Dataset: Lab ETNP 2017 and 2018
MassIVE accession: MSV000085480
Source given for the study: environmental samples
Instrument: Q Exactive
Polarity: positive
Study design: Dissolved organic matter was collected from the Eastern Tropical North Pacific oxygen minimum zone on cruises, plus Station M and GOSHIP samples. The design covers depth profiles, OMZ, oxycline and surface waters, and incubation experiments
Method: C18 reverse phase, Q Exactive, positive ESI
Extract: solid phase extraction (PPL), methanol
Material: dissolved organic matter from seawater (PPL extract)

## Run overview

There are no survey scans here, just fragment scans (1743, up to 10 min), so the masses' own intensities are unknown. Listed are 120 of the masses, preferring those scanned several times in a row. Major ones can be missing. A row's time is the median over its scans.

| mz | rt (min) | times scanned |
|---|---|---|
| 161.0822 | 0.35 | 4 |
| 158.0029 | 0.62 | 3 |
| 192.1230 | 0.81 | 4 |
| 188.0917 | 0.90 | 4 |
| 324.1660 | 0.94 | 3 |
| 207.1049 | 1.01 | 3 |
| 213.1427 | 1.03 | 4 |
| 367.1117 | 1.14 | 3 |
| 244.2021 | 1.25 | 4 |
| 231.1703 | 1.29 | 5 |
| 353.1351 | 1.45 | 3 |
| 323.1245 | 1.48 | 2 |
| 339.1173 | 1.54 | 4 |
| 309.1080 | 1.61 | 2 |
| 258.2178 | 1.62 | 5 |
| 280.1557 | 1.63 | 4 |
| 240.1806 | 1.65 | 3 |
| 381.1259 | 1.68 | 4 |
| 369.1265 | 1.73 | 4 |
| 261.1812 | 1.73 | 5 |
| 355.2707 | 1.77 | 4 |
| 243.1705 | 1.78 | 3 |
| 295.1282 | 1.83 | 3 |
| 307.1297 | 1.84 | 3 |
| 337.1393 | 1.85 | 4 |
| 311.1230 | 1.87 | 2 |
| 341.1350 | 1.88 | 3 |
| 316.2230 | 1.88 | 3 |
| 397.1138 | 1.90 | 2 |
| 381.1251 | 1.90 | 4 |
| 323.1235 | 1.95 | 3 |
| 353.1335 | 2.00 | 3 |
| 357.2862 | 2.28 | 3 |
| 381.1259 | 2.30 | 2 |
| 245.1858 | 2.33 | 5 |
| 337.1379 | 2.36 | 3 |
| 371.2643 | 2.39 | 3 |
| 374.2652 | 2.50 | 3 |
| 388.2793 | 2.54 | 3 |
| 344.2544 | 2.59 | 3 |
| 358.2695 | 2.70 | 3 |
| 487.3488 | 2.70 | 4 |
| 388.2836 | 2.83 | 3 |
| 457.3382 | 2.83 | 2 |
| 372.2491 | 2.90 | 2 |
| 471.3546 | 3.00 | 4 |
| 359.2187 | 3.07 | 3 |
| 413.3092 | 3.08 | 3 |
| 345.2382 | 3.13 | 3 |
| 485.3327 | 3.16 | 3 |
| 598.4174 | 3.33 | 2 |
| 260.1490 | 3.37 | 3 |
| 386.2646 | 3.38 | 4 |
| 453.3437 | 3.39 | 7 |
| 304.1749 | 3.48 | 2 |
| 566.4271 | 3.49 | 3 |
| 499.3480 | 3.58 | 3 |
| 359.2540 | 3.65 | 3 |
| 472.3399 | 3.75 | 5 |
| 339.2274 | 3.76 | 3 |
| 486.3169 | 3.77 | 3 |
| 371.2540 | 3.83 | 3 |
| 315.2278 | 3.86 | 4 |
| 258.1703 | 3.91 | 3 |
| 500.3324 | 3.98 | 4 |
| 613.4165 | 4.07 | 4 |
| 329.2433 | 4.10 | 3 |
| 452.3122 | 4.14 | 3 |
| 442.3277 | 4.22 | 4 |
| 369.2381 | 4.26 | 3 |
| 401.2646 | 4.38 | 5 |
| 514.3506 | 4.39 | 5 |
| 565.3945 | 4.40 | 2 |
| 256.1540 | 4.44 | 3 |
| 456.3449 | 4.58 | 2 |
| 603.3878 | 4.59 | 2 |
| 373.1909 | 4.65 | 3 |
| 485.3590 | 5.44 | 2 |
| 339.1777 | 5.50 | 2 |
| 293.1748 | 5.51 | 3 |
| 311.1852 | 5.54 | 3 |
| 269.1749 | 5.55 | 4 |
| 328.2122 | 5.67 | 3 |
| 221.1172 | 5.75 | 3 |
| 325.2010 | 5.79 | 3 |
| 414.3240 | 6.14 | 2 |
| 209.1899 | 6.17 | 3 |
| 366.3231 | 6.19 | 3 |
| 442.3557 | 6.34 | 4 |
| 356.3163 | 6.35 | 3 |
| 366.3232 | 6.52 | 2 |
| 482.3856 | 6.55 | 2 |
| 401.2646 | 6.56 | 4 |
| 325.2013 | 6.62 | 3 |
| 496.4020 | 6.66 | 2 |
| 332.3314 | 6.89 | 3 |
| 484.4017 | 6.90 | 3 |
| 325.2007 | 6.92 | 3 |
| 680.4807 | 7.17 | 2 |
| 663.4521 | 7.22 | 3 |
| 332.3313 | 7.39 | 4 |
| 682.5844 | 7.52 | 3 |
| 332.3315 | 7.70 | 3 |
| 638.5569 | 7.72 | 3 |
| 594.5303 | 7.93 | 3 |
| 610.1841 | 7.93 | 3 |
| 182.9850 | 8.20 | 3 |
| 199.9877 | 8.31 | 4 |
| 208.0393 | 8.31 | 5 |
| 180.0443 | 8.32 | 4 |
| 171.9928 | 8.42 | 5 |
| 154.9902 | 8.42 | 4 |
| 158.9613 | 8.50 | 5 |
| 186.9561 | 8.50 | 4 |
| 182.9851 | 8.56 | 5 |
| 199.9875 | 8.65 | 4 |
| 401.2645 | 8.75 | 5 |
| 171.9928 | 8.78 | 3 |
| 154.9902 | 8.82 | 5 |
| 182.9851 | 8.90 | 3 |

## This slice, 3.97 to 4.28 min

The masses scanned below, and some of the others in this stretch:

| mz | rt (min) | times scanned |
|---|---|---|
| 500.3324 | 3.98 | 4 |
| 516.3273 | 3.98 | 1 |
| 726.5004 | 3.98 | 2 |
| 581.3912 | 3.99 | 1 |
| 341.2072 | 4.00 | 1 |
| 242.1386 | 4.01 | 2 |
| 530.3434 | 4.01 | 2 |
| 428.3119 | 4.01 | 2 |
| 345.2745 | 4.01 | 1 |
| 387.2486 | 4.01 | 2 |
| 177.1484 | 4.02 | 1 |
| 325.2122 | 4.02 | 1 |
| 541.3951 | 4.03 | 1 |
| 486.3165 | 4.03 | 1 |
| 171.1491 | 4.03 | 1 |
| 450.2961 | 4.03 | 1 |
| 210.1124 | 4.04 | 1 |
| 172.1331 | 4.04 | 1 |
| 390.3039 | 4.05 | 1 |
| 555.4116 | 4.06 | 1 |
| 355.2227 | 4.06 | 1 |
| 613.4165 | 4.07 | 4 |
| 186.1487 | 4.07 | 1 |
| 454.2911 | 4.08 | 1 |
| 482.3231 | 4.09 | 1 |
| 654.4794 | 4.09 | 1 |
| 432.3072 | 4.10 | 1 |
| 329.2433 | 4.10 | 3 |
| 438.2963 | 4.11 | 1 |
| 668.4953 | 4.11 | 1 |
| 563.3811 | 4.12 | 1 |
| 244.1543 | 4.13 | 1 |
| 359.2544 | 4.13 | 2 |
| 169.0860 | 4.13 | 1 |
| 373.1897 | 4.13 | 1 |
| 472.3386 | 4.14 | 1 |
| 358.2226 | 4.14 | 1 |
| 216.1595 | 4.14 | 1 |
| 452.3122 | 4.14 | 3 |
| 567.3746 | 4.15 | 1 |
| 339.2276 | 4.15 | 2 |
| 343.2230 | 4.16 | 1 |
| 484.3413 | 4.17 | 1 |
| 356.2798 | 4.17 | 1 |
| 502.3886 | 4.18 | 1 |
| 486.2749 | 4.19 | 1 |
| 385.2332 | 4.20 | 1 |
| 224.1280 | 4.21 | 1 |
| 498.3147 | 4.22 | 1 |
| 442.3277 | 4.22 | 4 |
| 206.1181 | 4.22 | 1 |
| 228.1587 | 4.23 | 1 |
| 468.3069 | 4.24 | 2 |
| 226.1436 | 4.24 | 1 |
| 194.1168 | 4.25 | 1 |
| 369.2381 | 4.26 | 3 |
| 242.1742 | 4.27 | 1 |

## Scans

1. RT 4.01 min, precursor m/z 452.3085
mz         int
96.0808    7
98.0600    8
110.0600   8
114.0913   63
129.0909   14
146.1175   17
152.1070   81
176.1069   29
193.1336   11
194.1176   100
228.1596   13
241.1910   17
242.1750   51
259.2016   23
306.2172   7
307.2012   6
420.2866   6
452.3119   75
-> Fragments with one fitting formula: 152.1070 C9H14NO+, 146.1175 C7H16NO2+, 129.0909 C7H13O2+, 114.0913 C6H12NO+, 110.0600 C6H8NO+, 98.0600 C5H8NO+, 96.0808 C6H10N+. No formula scored well. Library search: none.

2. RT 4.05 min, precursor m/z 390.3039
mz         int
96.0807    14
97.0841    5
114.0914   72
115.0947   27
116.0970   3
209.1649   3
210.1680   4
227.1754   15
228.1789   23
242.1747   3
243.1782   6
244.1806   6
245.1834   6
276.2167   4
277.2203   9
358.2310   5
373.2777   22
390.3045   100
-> Neutral losses: NH3 to 373.2777. Fragments with one fitting formula: 114.0914 C6H12NO+, 96.0807 C6H10N+. No formula scored well. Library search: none.

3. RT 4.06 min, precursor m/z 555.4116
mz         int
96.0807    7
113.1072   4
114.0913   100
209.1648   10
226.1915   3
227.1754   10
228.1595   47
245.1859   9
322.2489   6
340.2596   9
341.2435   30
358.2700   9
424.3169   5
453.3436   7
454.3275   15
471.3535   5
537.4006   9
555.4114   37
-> Ion C29H55N4O6+, likely [M+H]+ of C29H54N4O6; structure open.
Fragment ions: 96.0807 C6H10N+; 114.0913 C6H12NO+; 209.1648 C12H21N2O+; 227.1754 C12H23N2O2+; 228.1595 C12H22NO3+; 245.1859 C12H25N2O3+; 322.2489 C18H32N3O2+; 340.2596 C18H34N3O3+; 341.2435 C18H33N2O4+; 358.2700 C18H36N3O4+ (loss of C11H19NO2); 424.3169 C23H42N3O4+ (loss of C6H13NO2); 453.3436 C24H45N4O4+ (loss of C5H10O2); 454.3275 C24H44N3O5+ (loss of C5H11NO); 471.3535 C24H47N4O5+ (loss of C5H8O); 537.4006 C29H53N4O5+ (loss of H2O); 555.4114 C29H55N4O6+ (precursor)
Candidates for C29H54N4O6 [M+H]+, with the chance of each: CCCCC(=O)NCCCCCC(=O)NCCCCCC(=O)NCCCCCC(=O)NCCCCCC(=O)O (in silico): 0.16; something else: 0.84

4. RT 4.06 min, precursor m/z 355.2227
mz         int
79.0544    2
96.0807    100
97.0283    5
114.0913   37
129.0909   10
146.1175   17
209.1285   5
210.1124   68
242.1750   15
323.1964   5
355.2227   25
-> Composition C18H31N2O5+; not identified further.
Fragment ions: 96.0807 C6H10N+; 97.0283 C5H5O2+; 114.0913 C6H12NO+; 129.0909 C7H13O2+; 146.1175 C7H16NO2+; 209.1285 C11H17N2O2+ (loss of C7H14O3); 210.1124 C11H16NO3+ (loss of C7H15NO2); 242.1750 C13H24NO3+ (loss of C5H7NO2); 323.1964 C17H27N2O4+ (loss of CH4O); 355.2227 C18H31N2O5+ (precursor)

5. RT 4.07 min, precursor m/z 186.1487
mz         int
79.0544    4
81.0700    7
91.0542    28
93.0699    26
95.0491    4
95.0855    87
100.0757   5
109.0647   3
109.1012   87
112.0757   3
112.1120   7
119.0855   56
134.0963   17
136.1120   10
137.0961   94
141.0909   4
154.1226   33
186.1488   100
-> Composition C10H20NO2+; not identified further.
Fragment ions: 79.0544 C6H7+; 81.0700 C6H9+ (loss of C4H11NO2); 91.0542 C7H7+; 93.0699 C7H9+; 95.0491 C6H7O+; 95.0855 C7H11+ (loss of C3H9NO2); 100.0757 C5H10NO+ (loss of C5H10O); 109.1012 C8H13+ (loss of C2H7NO2); 112.1120 C7H14N+ (loss of C3H6O2); 119.0855 C9H11+; 134.0963 C9H12N+; 136.1120 C9H14N+; 137.0961 C9H13O+; 141.0909 C8H13O2+ (loss of C2H7N); 154.1226 C9H16NO+ (loss of CH4O); 186.1488 C10H20NO2+ (precursor)

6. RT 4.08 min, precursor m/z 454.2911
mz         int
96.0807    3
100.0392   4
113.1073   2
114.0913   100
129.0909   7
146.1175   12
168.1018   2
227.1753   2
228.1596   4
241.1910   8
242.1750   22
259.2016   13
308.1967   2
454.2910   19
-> Ion C23H40N3O6+, likely [M+H]+ of C23H39N3O6; structure open.
Fragment ions: 114.0913 C6H12NO+; 129.0909 C7H13O2+; 146.1175 C7H16NO2+; 241.1910 C13H25N2O2+; 242.1750 C13H24NO3+; 259.2016 C13H27N2O3+ (loss of C10H13NO3); 454.2910 C23H40N3O6+ (precursor)
Candidates for C23H39N3O6 [M+H]+, with the chance of each: COC(=O)CCCCCNC(=O)CCCCCNC(=O)CCCCCN1C(=O)CCC1=O (in silico): 0.11; something else: 0.89

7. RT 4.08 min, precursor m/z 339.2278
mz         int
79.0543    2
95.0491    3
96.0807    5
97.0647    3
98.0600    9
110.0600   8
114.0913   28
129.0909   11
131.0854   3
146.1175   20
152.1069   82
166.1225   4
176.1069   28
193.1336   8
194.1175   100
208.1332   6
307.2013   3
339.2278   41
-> Composition C18H31N2O4+; not identified further. Class: Fatty Acyls.
Fragment ions: 96.0807 C6H10N+; 98.0600 C5H8NO+; 110.0600 C6H8NO+; 114.0913 C6H12NO+; 129.0909 C7H13O2+; 146.1175 C7H16NO2+ (loss of C11H15NO2); 152.1069 C9H14NO+ (loss of C9H17NO3); 166.1225 C10H16NO+ (loss of C8H15NO3); 176.1069 C11H14NO+ (loss of C7H17NO3); 193.1336 C11H17N2O+ (loss of C7H14O3); 194.1175 C11H16NO2+ (loss of C7H15NO2); 208.1332 C12H18NO2+ (loss of C6H13NO2); 339.2278 C18H31N2O4+ (precursor)

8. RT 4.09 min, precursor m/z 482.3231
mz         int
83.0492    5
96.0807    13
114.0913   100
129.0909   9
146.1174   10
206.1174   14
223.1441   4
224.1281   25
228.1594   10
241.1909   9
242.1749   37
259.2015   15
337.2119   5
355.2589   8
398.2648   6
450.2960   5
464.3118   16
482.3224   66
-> Ion C25H44N3O6+, likely [M+H]+ of C25H43N3O6; structure open.
Fragment ions: 83.0492 C5H7O+; 96.0807 C6H10N+; 114.0913 C6H12NO+; 129.0909 C7H13O2+; 146.1174 C7H16NO2+; 206.1174 C12H16NO2+; 223.1441 C12H19N2O2+; 224.1281 C12H18NO3+; 228.1594 C12H22NO3+; 241.1909 C13H25N2O2+; 242.1749 C13H24NO3+; 259.2015 C13H27N2O3+; 337.2119 C18H29N2O4+ (loss of C7H15NO2); 355.2589 C19H35N2O4+ (loss of C6H9NO2); 398.2648 C20H36N3O5+ (loss of C5H8O); 450.2960 C24H40N3O5+ (loss of CH4O); 464.3118 C25H42N3O5+ (loss of H2O); 482.3224 C25H44N3O6+ (precursor)

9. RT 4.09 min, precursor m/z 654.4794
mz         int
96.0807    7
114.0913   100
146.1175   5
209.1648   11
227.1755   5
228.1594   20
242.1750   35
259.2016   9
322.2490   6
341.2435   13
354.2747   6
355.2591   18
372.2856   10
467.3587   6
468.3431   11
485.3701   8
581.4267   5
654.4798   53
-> Fragments with one fitting formula: 146.1175 C7H16NO2+, 114.0913 C6H12NO+, 96.0807 C6H10N+. No formula scored well. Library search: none.

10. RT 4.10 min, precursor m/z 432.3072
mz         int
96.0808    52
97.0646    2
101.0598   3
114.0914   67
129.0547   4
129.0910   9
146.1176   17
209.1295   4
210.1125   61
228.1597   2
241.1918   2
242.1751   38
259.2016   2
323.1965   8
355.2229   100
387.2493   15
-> Neutral losses: C2H7N to 387.2493. Fragments with one fitting formula: 146.1176 C7H16NO2+, 129.0910 C7H13O2+, 114.0914 C6H12NO+, 96.0808 C6H10N+. Candidate ion formulas, none certain: C21H42N3O6+ 0.44. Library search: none.

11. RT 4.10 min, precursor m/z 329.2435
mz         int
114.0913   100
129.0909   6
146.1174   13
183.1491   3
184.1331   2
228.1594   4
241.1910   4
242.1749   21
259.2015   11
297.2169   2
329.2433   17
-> Ion C17H33N2O4+, likely [M+H]+ of C17H32N2O4; structure open. Class: Fatty Acyls.
Fragment ions: 114.0913 C6H12NO+; 129.0909 C7H13O2+; 146.1174 C7H16NO2+ (loss of C10H17NO2); 228.1594 C12H22NO3+ (loss of C5H11NO); 241.1910 C13H25N2O2+ (loss of C4H8O2); 242.1749 C13H24NO3+ (loss of C4H9NO); 259.2015 C13H27N2O3+ (loss of C4H6O); 329.2433 C17H33N2O4+ (precursor)

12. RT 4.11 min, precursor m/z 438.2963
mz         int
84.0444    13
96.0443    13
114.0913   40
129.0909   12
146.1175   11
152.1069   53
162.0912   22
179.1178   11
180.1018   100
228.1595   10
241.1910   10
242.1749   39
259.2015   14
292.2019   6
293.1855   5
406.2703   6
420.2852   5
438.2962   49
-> Best formula C23H39N3O5 as [M+H]+; not identified further.
Fragment ions: 84.0444 C4H6NO+; 96.0443 C5H6NO+; 114.0913 C6H12NO+; 129.0909 C7H13O2+; 146.1175 C7H16NO2+; 152.1069 C9H14NO+; 162.0912 C10H12NO+; 179.1178 C10H15N2O+; 180.1018 C10H14NO2+; 228.1595 C12H22NO3+; 241.1910 C13H25N2O2+ (loss of C10H15NO3); 242.1749 C13H24NO3+ (loss of C10H16N2O2); 259.2015 C13H27N2O3+ (loss of C10H13NO2); 292.2019 C16H26N3O2+ (loss of C7H14O3); 293.1855 C16H25N2O3+ (loss of C7H15NO2); 406.2703 C22H36N3O4+ (loss of CH4O); 420.2852 C23H38N3O4+ (loss of H2O); 438.2962 C23H40N3O5+ (precursor)

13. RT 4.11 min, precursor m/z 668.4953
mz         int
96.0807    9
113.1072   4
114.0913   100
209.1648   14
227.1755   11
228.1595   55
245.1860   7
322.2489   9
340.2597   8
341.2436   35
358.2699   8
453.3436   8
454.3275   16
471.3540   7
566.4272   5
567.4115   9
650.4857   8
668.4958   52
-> Ion C35H66N5O7+, likely [M+H]+ of C35H65N5O7; structure open.
Fragment ions: 96.0807 C6H10N+; 114.0913 C6H12NO+; 209.1648 C12H21N2O+; 227.1755 C12H23N2O2+; 228.1595 C12H22NO3+; 245.1860 C12H25N2O3+; 322.2489 C18H32N3O2+; 340.2597 C18H34N3O3+; 341.2436 C18H33N2O4+; 358.2699 C18H36N3O4+; 453.3436 C24H45N4O4+; 454.3275 C24H44N3O5+; 471.3540 C24H47N4O5+ (loss of C11H19NO2); 566.4272 C30H56N5O5+ (loss of C5H10O2); 567.4115 C30H55N4O6+ (loss of C5H11NO); 650.4857 C35H64N5O6+ (loss of H2O); 668.4958 C35H66N5O7+ (precursor)
Candidates for C35H65N5O7 [M+H]+, with the chance of each: CCCCC(=O)NCCCCCC(=O)NCCCCCC(=O)NCCCCCC(=O)NCCCCCC(=O)NCCCCCC(=O)O (in silico): 0.07; CC(C)CC(=O)NCCCCCC(=O)NCCCCCC(=O)NCCCCCC(=O)NCCCCCC(=O)NCCCCCC(=O)O (in silico): 0.03; something else: 0.90

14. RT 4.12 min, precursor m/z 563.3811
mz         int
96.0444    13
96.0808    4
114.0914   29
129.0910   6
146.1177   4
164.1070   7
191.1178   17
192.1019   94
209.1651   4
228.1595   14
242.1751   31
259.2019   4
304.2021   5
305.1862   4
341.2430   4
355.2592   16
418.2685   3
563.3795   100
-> Fragments with one fitting formula: 164.1070 C10H14NO+, 129.0910 C7H13O2+, 114.0914 C6H12NO+, 96.0444 C5H6NO+. Candidate ion formulas, none certain: C30H51N4O6+ 0.42; C28H56N2O7P+ 0.29. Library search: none.

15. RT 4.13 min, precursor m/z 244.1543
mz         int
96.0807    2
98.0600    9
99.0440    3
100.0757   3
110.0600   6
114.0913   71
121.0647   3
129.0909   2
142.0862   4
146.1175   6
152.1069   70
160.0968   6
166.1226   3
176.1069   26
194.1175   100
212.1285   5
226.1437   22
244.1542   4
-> Composition C12H22NO4+; not identified further. Class: Fatty Acyls.
Fragment ions: 98.0600 C5H8NO+ (loss of C7H14O3); 110.0600 C6H8NO+ (loss of C6H14O3); 114.0913 C6H12NO+ (loss of C6H10O3); 146.1175 C7H16NO2+ (loss of C5H6O2); 152.1069 C9H14NO+ (loss of C3H8O3); 160.0968 C7H14NO3+ (loss of C5H8O); 176.1069 C11H14NO+; 194.1175 C11H16NO2+; 212.1285 C11H18NO3+ (loss of CH4O); 226.1437 C12H20NO3+ (loss of H2O); 244.1542 C12H22NO4+ (precursor)

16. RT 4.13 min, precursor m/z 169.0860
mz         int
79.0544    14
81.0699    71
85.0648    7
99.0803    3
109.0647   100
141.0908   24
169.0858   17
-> Composition C9H13O3+; not identified further.
Fragment ions: 79.0544 C6H7+ (loss of C3H6O3); 81.0699 C6H9+ (loss of C3H4O3); 85.0648 C5H9O+ (loss of C4H4O2); 109.0647 C7H9O+ (loss of C2H4O2); 141.0908 C8H13O2+ (loss of CO); 169.0858 C9H13O3+ (precursor)

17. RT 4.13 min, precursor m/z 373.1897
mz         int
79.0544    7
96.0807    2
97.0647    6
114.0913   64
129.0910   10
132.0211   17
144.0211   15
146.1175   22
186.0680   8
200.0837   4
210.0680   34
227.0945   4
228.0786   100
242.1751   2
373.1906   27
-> Fragments with one fitting formula: 146.1175 C7H16NO2+, 129.0910 C7H13O2+, 114.0913 C6H12NO+, 97.0647 C6H9O+, 79.0544 C6H7+. No formula scored well. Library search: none.

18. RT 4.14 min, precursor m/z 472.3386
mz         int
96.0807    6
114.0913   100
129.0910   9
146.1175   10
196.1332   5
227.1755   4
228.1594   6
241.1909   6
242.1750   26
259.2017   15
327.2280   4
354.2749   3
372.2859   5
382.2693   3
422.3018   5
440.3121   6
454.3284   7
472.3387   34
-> Ion C24H46N3O6+, likely [M+H]+ of C24H45N3O6; structure open.
Fragment ions: 96.0807 C6H10N+; 114.0913 C6H12NO+; 129.0910 C7H13O2+; 146.1175 C7H16NO2+; 196.1332 C11H18NO2+; 227.1755 C12H23N2O2+; 228.1594 C12H22NO3+; 241.1909 C13H25N2O2+; 242.1750 C13H24NO3+; 259.2017 C13H27N2O3+; 327.2280 C17H31N2O4+ (loss of C7H15NO2); 372.2859 C19H38N3O4+ (loss of C5H8O2); 422.3018 C23H40N3O4+; 440.3121 C23H42N3O5+ (loss of CH4O); 454.3284 C24H44N3O5+ (loss of H2O); 472.3387 C24H46N3O6+ (precursor)

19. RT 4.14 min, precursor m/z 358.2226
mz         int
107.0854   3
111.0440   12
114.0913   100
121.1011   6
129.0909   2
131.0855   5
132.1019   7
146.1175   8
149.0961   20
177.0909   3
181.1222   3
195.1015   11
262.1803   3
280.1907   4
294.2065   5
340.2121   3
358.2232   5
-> Tentative composition C18H32NO6+.
Fragment ions: 111.0440 C6H7O2+; 114.0913 C6H12NO+; 121.1011 C9H13+; 131.0855 C10H11+; 132.1019 C6H14NO2+; 146.1175 C7H16NO2+; 149.0961 C10H13O+; 195.1015 C11H15O3+ (loss of C7H17NO3); 294.2065 C17H28NO3+ (loss of CH2O2 + H2O); 358.2232 C18H32NO6+ (precursor)

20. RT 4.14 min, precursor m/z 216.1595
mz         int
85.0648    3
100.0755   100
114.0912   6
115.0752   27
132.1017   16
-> Ion C11H22NO3+, likely [M+H]+ of C11H21NO3; structure open.
Fragment ions: 100.0755 C5H10NO+ (loss of C6H12O2); 114.0912 C6H12NO+ (loss of C5H10O2); 115.0752 C6H11O2+ (loss of C5H11NO); 132.1017 C6H14NO2+ (loss of C5H8O)

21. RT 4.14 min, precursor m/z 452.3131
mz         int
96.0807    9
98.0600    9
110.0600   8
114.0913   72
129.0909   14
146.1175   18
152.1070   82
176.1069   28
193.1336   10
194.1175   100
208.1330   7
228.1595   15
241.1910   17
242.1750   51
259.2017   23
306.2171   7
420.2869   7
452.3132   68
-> Ion C24H42N3O5+, likely [M+H]+ of C24H41N3O5; structure open.
Fragment ions: 96.0807 C6H10N+; 98.0600 C5H8NO+; 110.0600 C6H8NO+; 114.0913 C6H12NO+; 129.0909 C7H13O2+; 146.1175 C7H16NO2+; 152.1070 C9H14NO+; 176.1069 C11H14NO+; 193.1336 C11H17N2O+; 194.1175 C11H16NO2+; 208.1330 C12H18NO2+; 228.1595 C12H22NO3+; 241.1910 C13H25N2O2+; 242.1750 C13H24NO3+; 259.2017 C13H27N2O3+ (loss of C11H15NO2); 306.2171 C17H28N3O2+ (loss of C7H14O3); 420.2869 C23H38N3O4+ (loss of CH4O); 452.3132 C24H42N3O5+ (precursor)

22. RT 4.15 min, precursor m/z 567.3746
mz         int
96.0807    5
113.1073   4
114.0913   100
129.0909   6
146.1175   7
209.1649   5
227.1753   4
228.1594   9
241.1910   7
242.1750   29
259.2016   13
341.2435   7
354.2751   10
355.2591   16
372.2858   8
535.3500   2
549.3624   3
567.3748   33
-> Tentative composition C29H51N4O7+.
Fragment ions: 96.0807 C6H10N+; 114.0913 C6H12NO+; 129.0909 C7H13O2+; 146.1175 C7H16NO2+; 209.1649 C12H21N2O+; 227.1753 C12H23N2O2+; 228.1594 C12H22NO3+; 241.1910 C13H25N2O2+; 242.1750 C13H24NO3+; 259.2016 C13H27N2O3+; 341.2435 C18H33N2O4+; 354.2751 C19H36N3O3+; 355.2591 C19H35N2O4+; 372.2858 C19H38N3O4+ (loss of C10H13NO3); 567.3748 C29H51N4O7+ (precursor)

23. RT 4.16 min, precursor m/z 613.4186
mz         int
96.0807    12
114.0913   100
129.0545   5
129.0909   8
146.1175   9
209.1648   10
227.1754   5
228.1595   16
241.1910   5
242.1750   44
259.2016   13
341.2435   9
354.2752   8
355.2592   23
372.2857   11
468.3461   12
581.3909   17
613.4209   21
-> Ion C31H57N4O8+, likely [M+H]+ of C31H56N4O8; structure open. Class: Fatty Acyls.
Fragment ions: 96.0807 C6H10N+; 114.0913 C6H12NO+; 129.0545 C6H9O3+; 129.0909 C7H13O2+; 146.1175 C7H16NO2+; 209.1648 C12H21N2O+; 227.1754 C12H23N2O2+; 228.1595 C12H22NO3+; 241.1910 C13H25N2O2+; 242.1750 C13H24NO3+; 259.2016 C13H27N2O3+; 341.2435 C18H33N2O4+; 354.2752 C19H36N3O3+; 355.2592 C19H35N2O4+; 372.2857 C19H38N3O4+; 468.3461 C30H46NO3+; 581.3909 C30H53N4O7+ (loss of CH4O); 613.4209 C31H57N4O8+ (precursor)

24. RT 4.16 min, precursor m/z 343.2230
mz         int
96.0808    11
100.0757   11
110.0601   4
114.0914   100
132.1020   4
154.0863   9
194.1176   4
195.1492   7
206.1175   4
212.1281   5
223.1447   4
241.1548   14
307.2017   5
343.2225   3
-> Ion C17H31N2O5+, likely [M+H]+ of C17H30N2O5; structure open. Class: Carboxylic acids and derivatives.
Fragment ions: 96.0808 C6H10N+; 100.0757 C5H10NO+; 110.0601 C6H8NO+; 114.0914 C6H12NO+; 132.1020 C6H14NO2+; 154.0863 C8H12NO2+ (loss of C9H19NO3); 195.1492 C11H19N2O+ (loss of C6H12O4); 212.1281 C11H18NO3+ (loss of C6H13NO2); 241.1548 C12H21N2O3+ (loss of C5H10O2); 307.2017 C17H27N2O3+ (loss of 2 H2O); 343.2225 C17H31N2O5+ (precursor)

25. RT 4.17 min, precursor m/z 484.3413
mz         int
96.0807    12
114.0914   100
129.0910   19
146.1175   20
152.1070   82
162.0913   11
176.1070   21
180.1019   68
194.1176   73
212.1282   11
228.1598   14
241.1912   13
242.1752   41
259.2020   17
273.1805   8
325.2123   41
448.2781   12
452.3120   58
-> Candidate ion formulas, none certain: C23H51NO7P+ 0.59. Top candidate: [M+H]+ of C23H50NO7P. If C23H51NO7P+: assigned ions: 452.3120 C22H47NO6P+, 325.2123 C15H34O5P+, 242.1752 C13H24NO3+, 228.1598 C12H22NO3+, 212.1282 C11H18NO3+, 194.1176 C11H16NO2+, 180.1019 C10H14NO2+, 176.1070 C11H14NO+, 162.0913 C10H12NO+, 152.1070 C9H14NO+, 146.1175 C7H16NO2+, 129.0910 C7H13O2+, 114.0914 C6H12NO+, 96.0807 C6H10N+. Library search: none.

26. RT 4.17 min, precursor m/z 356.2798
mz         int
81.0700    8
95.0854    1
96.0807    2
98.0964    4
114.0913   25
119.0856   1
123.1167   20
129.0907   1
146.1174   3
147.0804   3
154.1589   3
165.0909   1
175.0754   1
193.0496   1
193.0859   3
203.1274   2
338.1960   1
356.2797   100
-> Tentative composition C20H38NO4+.
Fragment ions: 81.0700 C6H9+; 95.0854 C7H11+; 96.0807 C6H10N+; 98.0964 C6H12N+; 114.0913 C6H12NO+; 119.0856 C9H11+; 123.1167 C9H15+; 146.1174 C7H16NO2+; 147.0804 C10H11O+; 154.1589 C10H20N+; 165.0909 C10H13O2+; 175.0754 C11H11O2+; 193.0859 C11H13O3+; 203.1274 C10H19O4+ (loss of C10H19N); 356.2797 C20H38NO4+ (precursor)

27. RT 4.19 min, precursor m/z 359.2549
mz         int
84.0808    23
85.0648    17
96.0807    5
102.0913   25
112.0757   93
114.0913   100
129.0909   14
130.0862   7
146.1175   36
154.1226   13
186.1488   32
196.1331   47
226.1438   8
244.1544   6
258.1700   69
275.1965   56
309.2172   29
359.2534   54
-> Ion C18H35N2O5+, likely [M+H]+ of C18H34N2O5; structure open.
Fragment ions: 84.0808 C5H10N+; 85.0648 C5H9O+; 96.0807 C6H10N+; 102.0913 C5H12NO+; 112.0757 C6H10NO+; 114.0913 C6H12NO+; 129.0909 C7H13O2+; 130.0862 C6H12NO2+; 146.1175 C7H16NO2+; 154.1226 C9H16NO+; 186.1488 C10H20NO2+ (loss of C8H15NO3); 196.1331 C11H18NO2+ (loss of C7H17NO3); 226.1438 C12H20NO3+ (loss of C6H15NO2); 244.1544 C12H22NO4+ (loss of C6H13NO); 258.1700 C13H24NO4+ (loss of C5H11NO); 275.1965 C13H27N2O4+ (loss of C5H8O); 309.2172 C17H29N2O3+; 359.2534 C18H35N2O5+ (precursor)

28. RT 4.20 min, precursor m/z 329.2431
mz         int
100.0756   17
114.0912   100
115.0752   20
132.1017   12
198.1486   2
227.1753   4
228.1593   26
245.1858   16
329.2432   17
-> Ion C17H33N2O4+, likely [M+H]+ of C17H32N2O4; structure open. Class: Fatty Acyls.
Fragment ions: 100.0756 C5H10NO+; 114.0912 C6H12NO+; 115.0752 C6H11O2+; 132.1017 C6H14NO2+ (loss of C11H19NO2); 227.1753 C12H23N2O2+ (loss of C5H10O2); 228.1593 C12H22NO3+ (loss of C5H11NO); 245.1858 C12H25N2O3+ (loss of C5H8O); 329.2432 C17H33N2O4+ (precursor)
Candidates for C17H32N2O4 [M+H]+, with the chance of each: CCCCC(=O)NCCCCCC(=O)NCCCCCC(=O)O (in silico): 0.10; CC(C)CC(=O)NCCCCCC(=O)NCCCCCC(=O)O (in silico): 0.05; something else: 0.85

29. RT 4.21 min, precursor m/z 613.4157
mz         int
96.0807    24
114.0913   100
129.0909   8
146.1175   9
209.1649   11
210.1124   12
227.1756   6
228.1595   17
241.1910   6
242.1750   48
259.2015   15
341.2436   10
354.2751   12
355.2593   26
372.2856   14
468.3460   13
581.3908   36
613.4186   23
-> Ion C31H57N4O8+, likely [M+H]+ of C31H56N4O8; structure open. Class: Fatty Acyls.
Fragment ions: 96.0807 C6H10N+; 114.0913 C6H12NO+; 129.0909 C7H13O2+; 146.1175 C7H16NO2+; 209.1649 C12H21N2O+; 210.1124 C11H16NO3+; 227.1756 C12H23N2O2+; 228.1595 C12H22NO3+; 241.1910 C13H25N2O2+; 242.1750 C13H24NO3+; 259.2015 C13H27N2O3+; 341.2436 C18H33N2O4+; 354.2751 C19H36N3O3+; 355.2593 C19H35N2O4+; 372.2856 C19H38N3O4+; 468.3460 C30H46NO3+; 581.3908 C30H53N4O7+ (loss of CH4O); 613.4186 C31H57N4O8+ (precursor)

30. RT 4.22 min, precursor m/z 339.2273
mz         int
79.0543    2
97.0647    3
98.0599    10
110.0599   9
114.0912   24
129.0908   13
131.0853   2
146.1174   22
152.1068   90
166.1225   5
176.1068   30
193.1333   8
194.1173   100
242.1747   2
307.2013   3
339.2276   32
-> Composition C18H31N2O4+; not identified further. Class: Fatty Acyls.
Fragment ions: 98.0599 C5H8NO+; 110.0599 C6H8NO+; 114.0912 C6H12NO+; 129.0908 C7H13O2+; 146.1174 C7H16NO2+ (loss of C11H15NO2); 152.1068 C9H14NO+ (loss of C9H17NO3); 166.1225 C10H16NO+ (loss of C8H15NO3); 176.1068 C11H14NO+ (loss of C7H17NO3); 193.1333 C11H17N2O+ (loss of C7H14O3); 194.1173 C11H16NO2+ (loss of C7H15NO2); 339.2276 C18H31N2O4+ (precursor)

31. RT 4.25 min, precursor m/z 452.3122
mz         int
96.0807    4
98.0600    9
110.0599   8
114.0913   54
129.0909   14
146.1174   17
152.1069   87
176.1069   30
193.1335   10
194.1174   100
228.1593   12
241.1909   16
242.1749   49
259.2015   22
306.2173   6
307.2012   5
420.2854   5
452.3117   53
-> Ion C24H42N3O5+, likely [M+H]+ of C24H41N3O5; structure open.
Fragment ions: 96.0807 C6H10N+; 98.0600 C5H8NO+; 110.0599 C6H8NO+; 114.0913 C6H12NO+; 129.0909 C7H13O2+; 146.1174 C7H16NO2+; 152.1069 C9H14NO+; 176.1069 C11H14NO+; 193.1335 C11H17N2O+; 194.1174 C11H16NO2+; 228.1593 C12H22NO3+; 241.1909 C13H25N2O2+; 242.1749 C13H24NO3+; 259.2015 C13H27N2O3+ (loss of C11H15NO2); 306.2173 C17H28N3O2+ (loss of C7H14O3); 307.2012 C17H27N2O3+ (loss of C7H15NO2); 420.2854 C23H38N3O4+ (loss of CH4O); 452.3117 C24H42N3O5+ (precursor)

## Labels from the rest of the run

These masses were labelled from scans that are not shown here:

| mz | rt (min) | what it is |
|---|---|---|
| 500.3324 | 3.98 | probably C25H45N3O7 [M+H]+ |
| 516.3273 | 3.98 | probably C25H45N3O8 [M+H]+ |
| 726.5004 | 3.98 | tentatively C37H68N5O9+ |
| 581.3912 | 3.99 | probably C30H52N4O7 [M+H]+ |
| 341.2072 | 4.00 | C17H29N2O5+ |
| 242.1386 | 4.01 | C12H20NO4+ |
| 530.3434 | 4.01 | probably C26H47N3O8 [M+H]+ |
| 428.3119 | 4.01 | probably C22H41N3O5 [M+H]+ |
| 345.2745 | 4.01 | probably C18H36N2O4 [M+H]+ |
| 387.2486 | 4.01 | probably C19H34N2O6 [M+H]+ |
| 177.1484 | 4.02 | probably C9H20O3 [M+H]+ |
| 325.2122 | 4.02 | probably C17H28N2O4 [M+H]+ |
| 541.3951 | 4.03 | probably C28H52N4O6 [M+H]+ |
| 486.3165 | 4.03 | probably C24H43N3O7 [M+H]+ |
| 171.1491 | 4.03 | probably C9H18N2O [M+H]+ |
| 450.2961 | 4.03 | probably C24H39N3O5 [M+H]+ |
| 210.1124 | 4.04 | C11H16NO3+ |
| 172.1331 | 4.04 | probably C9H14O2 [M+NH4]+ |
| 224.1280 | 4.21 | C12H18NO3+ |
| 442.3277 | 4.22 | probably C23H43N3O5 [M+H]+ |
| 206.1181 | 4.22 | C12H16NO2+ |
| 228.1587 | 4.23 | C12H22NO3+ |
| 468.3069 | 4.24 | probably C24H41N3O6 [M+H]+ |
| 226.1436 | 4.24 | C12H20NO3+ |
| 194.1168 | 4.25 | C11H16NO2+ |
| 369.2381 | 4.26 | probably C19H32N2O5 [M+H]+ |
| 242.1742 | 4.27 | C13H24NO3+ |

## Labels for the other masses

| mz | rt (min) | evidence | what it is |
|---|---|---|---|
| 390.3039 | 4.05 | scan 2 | unlabelled |
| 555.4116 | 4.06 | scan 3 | probably C29H54N4O6 [M+H]+ |
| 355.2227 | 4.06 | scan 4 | C18H31N2O5+ |
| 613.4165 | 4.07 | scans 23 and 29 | probably C31H56N4O8 [M+H]+ |
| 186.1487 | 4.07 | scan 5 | C10H20NO2+ |
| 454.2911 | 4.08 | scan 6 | probably C23H39N3O6 [M+H]+ |
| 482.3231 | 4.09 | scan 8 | probably C25H43N3O6 [M+H]+ |
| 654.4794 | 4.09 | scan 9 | unlabelled |
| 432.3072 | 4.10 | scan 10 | unlabelled |
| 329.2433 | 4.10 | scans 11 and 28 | probably C17H32N2O4 [M+H]+ |
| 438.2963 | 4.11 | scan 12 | probably C23H39N3O5 [M+H]+ |
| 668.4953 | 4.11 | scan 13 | probably C35H65N5O7 [M+H]+ |
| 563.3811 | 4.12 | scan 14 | unlabelled |
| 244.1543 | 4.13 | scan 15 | C12H22NO4+ |
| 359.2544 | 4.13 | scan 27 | probably C18H34N2O5 [M+H]+ |
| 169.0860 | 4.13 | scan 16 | C9H13O3+ |
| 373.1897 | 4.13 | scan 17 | unlabelled |
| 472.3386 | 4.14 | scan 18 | probably C24H45N3O6 [M+H]+ |
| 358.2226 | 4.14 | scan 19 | tentatively C18H32NO6+ |
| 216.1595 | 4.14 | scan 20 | probably C11H21NO3 [M+H]+ |
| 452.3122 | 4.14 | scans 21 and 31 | probably C24H41N3O5 [M+H]+ |
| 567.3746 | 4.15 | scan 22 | tentatively C29H51N4O7+ |
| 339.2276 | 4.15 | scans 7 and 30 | C18H31N2O4+ |
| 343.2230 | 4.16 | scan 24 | probably C17H30N2O5 [M+H]+ |
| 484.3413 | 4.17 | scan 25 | unlabelled |
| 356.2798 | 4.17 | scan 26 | tentatively C20H38NO4+ |
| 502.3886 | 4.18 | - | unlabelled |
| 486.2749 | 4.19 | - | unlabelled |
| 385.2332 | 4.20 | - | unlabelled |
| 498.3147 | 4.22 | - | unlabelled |